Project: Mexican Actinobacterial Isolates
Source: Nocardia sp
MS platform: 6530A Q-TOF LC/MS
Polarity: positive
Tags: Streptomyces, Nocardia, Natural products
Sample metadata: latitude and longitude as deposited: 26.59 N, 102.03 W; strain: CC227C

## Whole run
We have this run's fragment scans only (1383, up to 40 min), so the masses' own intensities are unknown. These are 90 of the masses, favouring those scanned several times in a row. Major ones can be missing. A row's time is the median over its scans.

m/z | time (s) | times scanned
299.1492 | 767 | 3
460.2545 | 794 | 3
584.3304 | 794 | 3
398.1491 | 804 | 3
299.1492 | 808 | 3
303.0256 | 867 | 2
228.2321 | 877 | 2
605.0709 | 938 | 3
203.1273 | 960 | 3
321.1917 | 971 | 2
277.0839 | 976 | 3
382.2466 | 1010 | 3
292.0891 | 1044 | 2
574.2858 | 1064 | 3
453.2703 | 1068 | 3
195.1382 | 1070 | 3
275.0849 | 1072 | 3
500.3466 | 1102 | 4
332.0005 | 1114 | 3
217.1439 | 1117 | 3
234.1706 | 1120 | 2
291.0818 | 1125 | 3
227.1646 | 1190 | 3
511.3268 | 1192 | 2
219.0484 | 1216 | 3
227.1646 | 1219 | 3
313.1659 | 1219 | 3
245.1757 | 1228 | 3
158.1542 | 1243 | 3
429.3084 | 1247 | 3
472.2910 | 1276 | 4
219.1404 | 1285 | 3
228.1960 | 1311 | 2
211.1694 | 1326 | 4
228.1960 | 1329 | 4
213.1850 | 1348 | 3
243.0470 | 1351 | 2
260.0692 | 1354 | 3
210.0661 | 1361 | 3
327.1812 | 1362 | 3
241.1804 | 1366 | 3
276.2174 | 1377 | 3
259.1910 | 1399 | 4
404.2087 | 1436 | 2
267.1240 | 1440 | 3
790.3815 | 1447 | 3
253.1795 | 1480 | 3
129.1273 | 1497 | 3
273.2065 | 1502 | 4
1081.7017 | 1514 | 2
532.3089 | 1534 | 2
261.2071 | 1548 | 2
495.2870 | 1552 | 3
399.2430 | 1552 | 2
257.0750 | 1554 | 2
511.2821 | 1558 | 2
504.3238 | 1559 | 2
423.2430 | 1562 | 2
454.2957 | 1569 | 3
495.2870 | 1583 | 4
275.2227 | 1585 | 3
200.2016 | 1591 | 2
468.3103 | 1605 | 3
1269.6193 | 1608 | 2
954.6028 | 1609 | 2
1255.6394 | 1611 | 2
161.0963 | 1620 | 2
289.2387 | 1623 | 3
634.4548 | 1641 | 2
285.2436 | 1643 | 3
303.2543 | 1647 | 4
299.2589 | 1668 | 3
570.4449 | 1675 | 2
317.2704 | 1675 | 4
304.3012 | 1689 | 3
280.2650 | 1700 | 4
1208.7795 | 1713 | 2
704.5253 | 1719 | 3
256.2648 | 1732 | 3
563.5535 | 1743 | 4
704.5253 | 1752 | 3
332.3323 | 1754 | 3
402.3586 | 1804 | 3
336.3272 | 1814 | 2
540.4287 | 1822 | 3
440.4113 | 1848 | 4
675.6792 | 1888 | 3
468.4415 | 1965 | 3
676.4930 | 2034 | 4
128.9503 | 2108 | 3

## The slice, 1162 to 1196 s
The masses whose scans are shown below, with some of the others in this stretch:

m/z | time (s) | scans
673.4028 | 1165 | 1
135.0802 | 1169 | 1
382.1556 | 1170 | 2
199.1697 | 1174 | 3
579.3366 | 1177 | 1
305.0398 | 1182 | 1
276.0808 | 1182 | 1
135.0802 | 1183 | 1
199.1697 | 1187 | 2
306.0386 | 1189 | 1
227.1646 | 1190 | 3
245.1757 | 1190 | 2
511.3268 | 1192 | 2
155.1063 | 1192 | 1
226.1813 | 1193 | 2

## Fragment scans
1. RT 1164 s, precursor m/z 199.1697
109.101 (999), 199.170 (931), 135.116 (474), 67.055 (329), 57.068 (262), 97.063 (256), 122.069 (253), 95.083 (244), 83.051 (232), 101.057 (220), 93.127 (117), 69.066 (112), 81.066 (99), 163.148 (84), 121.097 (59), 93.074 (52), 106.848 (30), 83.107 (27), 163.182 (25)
C12H23O2+; most likely C12H22O2 as [M+H]+. No structure assigned. Confidence 0.71.
Peak formulas, by exact mass: m/z 199.170 C12H23O2+ precursor | m/z 163.148 C12H19+ (loss of 2 H2O) | m/z 135.116 C10H15+ | m/z 109.101 C8H13+ (loss of C4H10O2) | m/z 97.063 C6H9O+ (loss of C6H14O) | m/z 67.055 C5H7+ (loss of C7H16O2) | m/z 57.068 C4H9+ (loss of C8H14O2)

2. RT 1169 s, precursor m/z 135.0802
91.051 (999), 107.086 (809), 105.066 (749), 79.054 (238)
Composition C9H11O+; not identified further. A better scan would help confirm this.

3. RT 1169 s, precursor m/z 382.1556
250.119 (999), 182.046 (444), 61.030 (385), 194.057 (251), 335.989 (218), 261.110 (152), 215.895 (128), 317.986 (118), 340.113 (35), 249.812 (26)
Likely CSc1nc(NCC=C(C)C)c2ncn(C3OC(CO)C(O)C3O)c2n1 (C16H23N5O4S, [M+H]+). A better scan would help confirm this. Confidence 0.70.
Peak formulas, by exact mass: m/z 194.057 C8H8N3O3+ (loss of C8H16N2OS)
Possible structures for C16H23N5O4S [M+H]+ (probability): CSc1nc(NCC=C(C)C)c2ncn(C3OC(CO)C(O)C3O)c2n1: 70% | other: 30%

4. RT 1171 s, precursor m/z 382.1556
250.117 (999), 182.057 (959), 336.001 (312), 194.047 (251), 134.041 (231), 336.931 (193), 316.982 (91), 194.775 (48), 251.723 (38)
[M+H]+ of C16H23N5O4S; best candidate, uncertain: CSc1nc(NCC=C(C)C)c2ncn(C3OC(CO)C(O)C3O)c2n1. Confidence 0.67.
Peak formulas, by exact mass: m/z 250.117 C12H16N3O3+ (loss of C4H8N2OS)
Possible structures for C16H23N5O4S [M+H]+ (probability): CSc1nc(NCC=C(C)C)c2ncn(C3OC(CO)C(O)C3O)c2n1: 67% | other: 33%

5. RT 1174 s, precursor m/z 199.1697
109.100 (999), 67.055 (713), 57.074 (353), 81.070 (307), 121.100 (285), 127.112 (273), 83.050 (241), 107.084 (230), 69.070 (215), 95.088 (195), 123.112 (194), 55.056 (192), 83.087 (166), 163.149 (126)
Composition C12H23O2+; not identified further. Confidence 1.00.
Peak formulas, by exact mass: m/z 163.149 C12H19+ (loss of 2 H2O) | m/z 127.112 C8H15O+ (loss of C4H8O) | m/z 121.100 C9H13+ | m/z 109.100 C8H13+ (loss of C4H10O2) | m/z 107.084 C8H11+ | m/z 83.087 C6H11+ (loss of C6H12O2) | m/z 83.050 C5H7O+ (loss of C7H16O) | m/z 81.070 C6H9+ (loss of C6H14O2) | m/z 69.070 C5H9+ (loss of C7H14O2) | m/z 67.055 C5H7+ (loss of C7H16O2)

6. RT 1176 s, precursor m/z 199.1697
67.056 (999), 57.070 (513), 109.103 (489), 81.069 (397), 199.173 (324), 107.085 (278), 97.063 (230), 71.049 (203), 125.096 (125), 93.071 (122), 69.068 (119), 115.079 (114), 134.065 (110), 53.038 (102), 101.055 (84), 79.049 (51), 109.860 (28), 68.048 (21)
Composition C12H23O2+; not identified further. Confidence 1.00.
Peak formulas, by exact mass: m/z 125.096 C8H13O+ (loss of C4H10O) | m/z 109.103 C8H13+ (loss of C4H10O2) | m/z 107.085 C8H11+ | m/z 97.063 C6H9O+ (loss of C6H14O) | m/z 93.071 C7H9+ | m/z 81.069 C6H9+ (loss of C6H14O2) | m/z 71.049 C4H7O+ (loss of C8H16O) | m/z 67.056 C5H7+ (loss of C7H16O2) | m/z 57.070 C4H9+ (loss of C8H14O2) | m/z 53.038 C4H5+ (loss of C8H18O2)

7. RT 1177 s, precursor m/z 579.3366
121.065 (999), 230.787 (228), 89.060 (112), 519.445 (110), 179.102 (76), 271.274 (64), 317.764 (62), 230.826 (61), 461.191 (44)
Best ion formula, uncertain: C28H51O12+. This ion alone may not settle the call. Confidence 0.65.
Peak formulas, by exact mass: m/z 121.065 C8H9O+ | m/z 89.060 C4H9O2+

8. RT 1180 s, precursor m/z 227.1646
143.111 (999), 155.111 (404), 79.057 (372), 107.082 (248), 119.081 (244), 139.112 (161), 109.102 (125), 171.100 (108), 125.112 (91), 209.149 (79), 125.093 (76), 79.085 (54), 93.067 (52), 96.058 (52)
Composition C13H23O3+; not identified further. A better scan would help confirm this. Much of the strong signal is not assigned to this ion.

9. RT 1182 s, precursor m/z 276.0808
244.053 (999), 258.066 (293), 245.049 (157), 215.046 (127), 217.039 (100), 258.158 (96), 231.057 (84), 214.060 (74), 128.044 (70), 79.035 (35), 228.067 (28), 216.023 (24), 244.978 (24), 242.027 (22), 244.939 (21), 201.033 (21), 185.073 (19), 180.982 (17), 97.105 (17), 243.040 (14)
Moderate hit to Collismycin A, COc1cc(-c2ccccn2)nc(C=NO)c1SC; C13H13N3O2S as [M+H]+. The formula is firmer than the structure.
Peak formulas, by exact mass: m/z 258.066 C13H12N3OS+ (loss of H2O) | m/z 244.053 C12H10N3OS+ (loss of CH4O) | m/z 231.057 C12H11N2OS+ (loss of CH3NO)

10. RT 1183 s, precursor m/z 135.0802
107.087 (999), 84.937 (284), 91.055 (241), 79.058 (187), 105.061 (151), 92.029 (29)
C9H11O+; most likely C9H10O as [M+H]+. No structure assigned. Confidence 0.82. Class: Benzene and substituted derivatives. A better scan would help confirm this.
Peak formulas, by exact mass: m/z 107.087 C8H11+ (loss of CO) | m/z 91.055 C7H7+ (loss of C2H4O)
Possible structures for C9H10O [M+H]+ (probability): 3,4-Dimethylbenzaldehyde, Cc1ccc(C=O)cc1C: 13% | 2,4-Dimethylbenzaldehyde, Cc1ccc(C=O)c(C)c1: 7% | 3,5-Dimethylbenzaldehyde, Cc1cc(C)cc(C=O)c1: 4% | other: 76%

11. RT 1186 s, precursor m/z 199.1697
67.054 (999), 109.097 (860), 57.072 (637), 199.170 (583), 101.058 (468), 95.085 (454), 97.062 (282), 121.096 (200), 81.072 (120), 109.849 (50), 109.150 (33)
Composition C12H23O2+; not identified further. Confidence 1.00.
Peak formulas, by exact mass: m/z 199.170 C12H23O2+ precursor | m/z 101.058 C5H9O2+ (loss of C7H14) | m/z 95.085 C7H11+ (loss of C5H12O2) | m/z 67.054 C5H7+ (loss of C7H16O2) | m/z 57.072 C4H9+ (loss of C8H14O2)

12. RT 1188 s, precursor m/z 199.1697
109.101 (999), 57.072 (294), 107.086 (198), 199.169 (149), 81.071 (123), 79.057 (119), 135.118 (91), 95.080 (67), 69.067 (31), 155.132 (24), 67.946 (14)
Composition C12H23O2+; not identified further. Confidence 0.97.
Peak formulas, by exact mass: m/z 199.169 C12H23O2+ precursor | m/z 135.118 C10H15+ | m/z 109.101 C8H13+ (loss of C4H10O2) | m/z 107.086 C8H11+ | m/z 81.071 C6H9+ (loss of C6H14O2)
Possible structures for C12H22O2 [M+H]+ (probability): 4-(2,2-dimethoxyethyl)-1,5,5-trimethylcyclopentene, COC(CC1CC=C(C)C1(C)C)OC: 11% | 6-(dimethoxymethyl)-1,5,5-trimethylcyclohexene, COC(OC)C1C(C)=CCCC1(C)C: 6% | 2,2-dimethoxy-1,7,7-trimethylbicyclo[2.2.1]heptane, COC1(OC)CC2CCC1(C)C2(C)C: 6% | other: 77%

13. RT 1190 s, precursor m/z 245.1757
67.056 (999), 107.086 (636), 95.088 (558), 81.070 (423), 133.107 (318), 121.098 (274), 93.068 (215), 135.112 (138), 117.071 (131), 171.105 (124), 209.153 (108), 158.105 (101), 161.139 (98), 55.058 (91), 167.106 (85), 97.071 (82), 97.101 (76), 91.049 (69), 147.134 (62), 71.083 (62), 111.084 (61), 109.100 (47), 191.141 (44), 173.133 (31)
Best ion formula, uncertain: C13H25O4+. Much of the strong signal is not assigned to this ion.

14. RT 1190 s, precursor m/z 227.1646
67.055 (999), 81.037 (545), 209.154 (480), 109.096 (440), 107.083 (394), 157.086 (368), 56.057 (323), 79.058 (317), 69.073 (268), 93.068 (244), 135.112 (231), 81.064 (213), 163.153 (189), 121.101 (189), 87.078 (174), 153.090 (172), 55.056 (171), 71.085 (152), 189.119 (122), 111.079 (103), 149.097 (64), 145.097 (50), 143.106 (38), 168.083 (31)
C13H23O3+; most likely C13H22O3 as [M+H]+. No structure assigned. Much of the strong signal is not assigned to this ion.

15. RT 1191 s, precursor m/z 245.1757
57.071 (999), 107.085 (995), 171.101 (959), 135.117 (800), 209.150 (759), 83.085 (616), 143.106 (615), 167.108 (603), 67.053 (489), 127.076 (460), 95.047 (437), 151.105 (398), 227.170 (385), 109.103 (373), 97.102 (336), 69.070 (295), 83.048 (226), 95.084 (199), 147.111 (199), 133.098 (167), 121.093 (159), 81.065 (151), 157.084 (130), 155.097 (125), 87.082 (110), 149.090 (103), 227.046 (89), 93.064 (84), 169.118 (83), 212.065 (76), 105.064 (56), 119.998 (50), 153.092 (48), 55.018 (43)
C13H25O4+; most likely C13H24O4 as [M+H]+. No structure assigned. Confidence 0.84.
Peak formulas, by exact mass: m/z 171.101 C9H15O3+ (loss of C4H10O) | m/z 167.108 C10H15O2+ | m/z 157.084 C8H13O3+ (loss of C5H12O) | m/z 143.106 C8H15O2+ (loss of C5H10O2) | m/z 135.117 C10H15+ | m/z 127.076 C7H11O2+ (loss of C6H14O2) | m/z 109.103 C8H13+ (loss of C5H12O4) | m/z 107.085 C8H11+ | m/z 97.102 C7H13+ (loss of C6H12O4) | m/z 95.084 C7H11+ (loss of C6H14O4) | m/z 87.082 C5H11O+ (loss of C8H14O3) | m/z 83.085 C6H11+ (loss of C7H14O4) | m/z 83.048 C5H7O+ (loss of C8H18O3) | m/z 69.070 C5H9+ (loss of C8H16O4) | m/z 67.053 C5H7+ (loss of C8H18O4) | m/z 57.071 C4H9+ (loss of C9H16O4) | m/z 55.018 C3H3O+ (loss of C10H22O3)

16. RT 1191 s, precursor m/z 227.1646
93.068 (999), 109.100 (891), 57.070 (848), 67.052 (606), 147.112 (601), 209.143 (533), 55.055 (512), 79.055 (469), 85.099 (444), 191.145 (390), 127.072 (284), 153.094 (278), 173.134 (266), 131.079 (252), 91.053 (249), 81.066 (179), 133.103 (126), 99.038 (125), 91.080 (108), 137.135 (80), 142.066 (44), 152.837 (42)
C13H23O3+; most likely C13H22O3 as [M+H]+. No structure assigned. Much of the strong signal is not assigned to this ion.

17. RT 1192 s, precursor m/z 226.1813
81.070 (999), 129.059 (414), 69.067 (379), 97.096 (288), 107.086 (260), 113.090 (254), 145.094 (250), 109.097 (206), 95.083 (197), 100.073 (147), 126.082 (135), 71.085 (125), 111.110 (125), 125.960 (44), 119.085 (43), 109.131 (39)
Best ion formula, uncertain: C13H24NO2+. Much of the strong signal is not assigned to this ion.

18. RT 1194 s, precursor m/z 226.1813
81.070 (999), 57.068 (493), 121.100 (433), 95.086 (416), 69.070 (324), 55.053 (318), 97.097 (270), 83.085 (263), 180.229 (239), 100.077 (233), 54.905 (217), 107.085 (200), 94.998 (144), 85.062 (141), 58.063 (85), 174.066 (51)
Composition C13H24NO2+; not identified further. Confidence 0.99.
Peak formulas, by exact mass: m/z 121.100 C9H13+ (loss of C4H11NO2) | m/z 107.085 C8H11+ (loss of C5H13NO2) | m/z 100.077 C5H10NO+ (loss of C8H14O) | m/z 95.086 C7H11+ (loss of C6H13NO2) | m/z 83.085 C6H11+ (loss of C7H13NO2) | m/z 81.070 C6H9+ (loss of C7H15NO2) | m/z 69.070 C5H9+ (loss of C8H15NO2) | m/z 58.063 C3H8N+ (loss of C10H16O2) | m/z 57.068 C4H9+ (loss of C9H15NO2) | m/z 55.053 C4H7+ (loss of C9H17NO2)

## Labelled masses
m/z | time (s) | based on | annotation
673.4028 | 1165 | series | probably a PEG-type polymer or detergent, one of a series with steps of C2H4O
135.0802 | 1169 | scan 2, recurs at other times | probably C9H11O+ (perhaps background, or a peak's tail)
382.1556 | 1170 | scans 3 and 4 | likely CSc1nc(NCC=C(C)C)c2ncn(C3OC(CO)C(O)C3O)c2n1, C16H23N5O4S [M+H]+
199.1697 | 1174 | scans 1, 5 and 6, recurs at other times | probably C12H22O2 [M+H]+ (perhaps background, or a peak's tail)
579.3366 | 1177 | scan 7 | tentatively C28H51O12+
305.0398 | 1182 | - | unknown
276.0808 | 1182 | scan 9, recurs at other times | tentatively Collismycin A or an isomer, C13H13N3O2S [M+H]+ (perhaps background, or a peak's tail)
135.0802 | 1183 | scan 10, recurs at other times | probably C9H10O [M+H]+ (perhaps background, or a peak's tail)
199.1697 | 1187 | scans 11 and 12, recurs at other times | C12H23O2+ (perhaps background, or a peak's tail)
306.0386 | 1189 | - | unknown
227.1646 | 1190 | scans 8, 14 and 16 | probably C13H22O3 [M+H]+ (the spectrum may be mixed)
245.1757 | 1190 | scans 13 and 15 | probably C13H24O4 [M+H]+
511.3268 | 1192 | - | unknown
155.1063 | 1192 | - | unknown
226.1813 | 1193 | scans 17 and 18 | tentatively C13H24NO2+ (the spectrum may be mixed)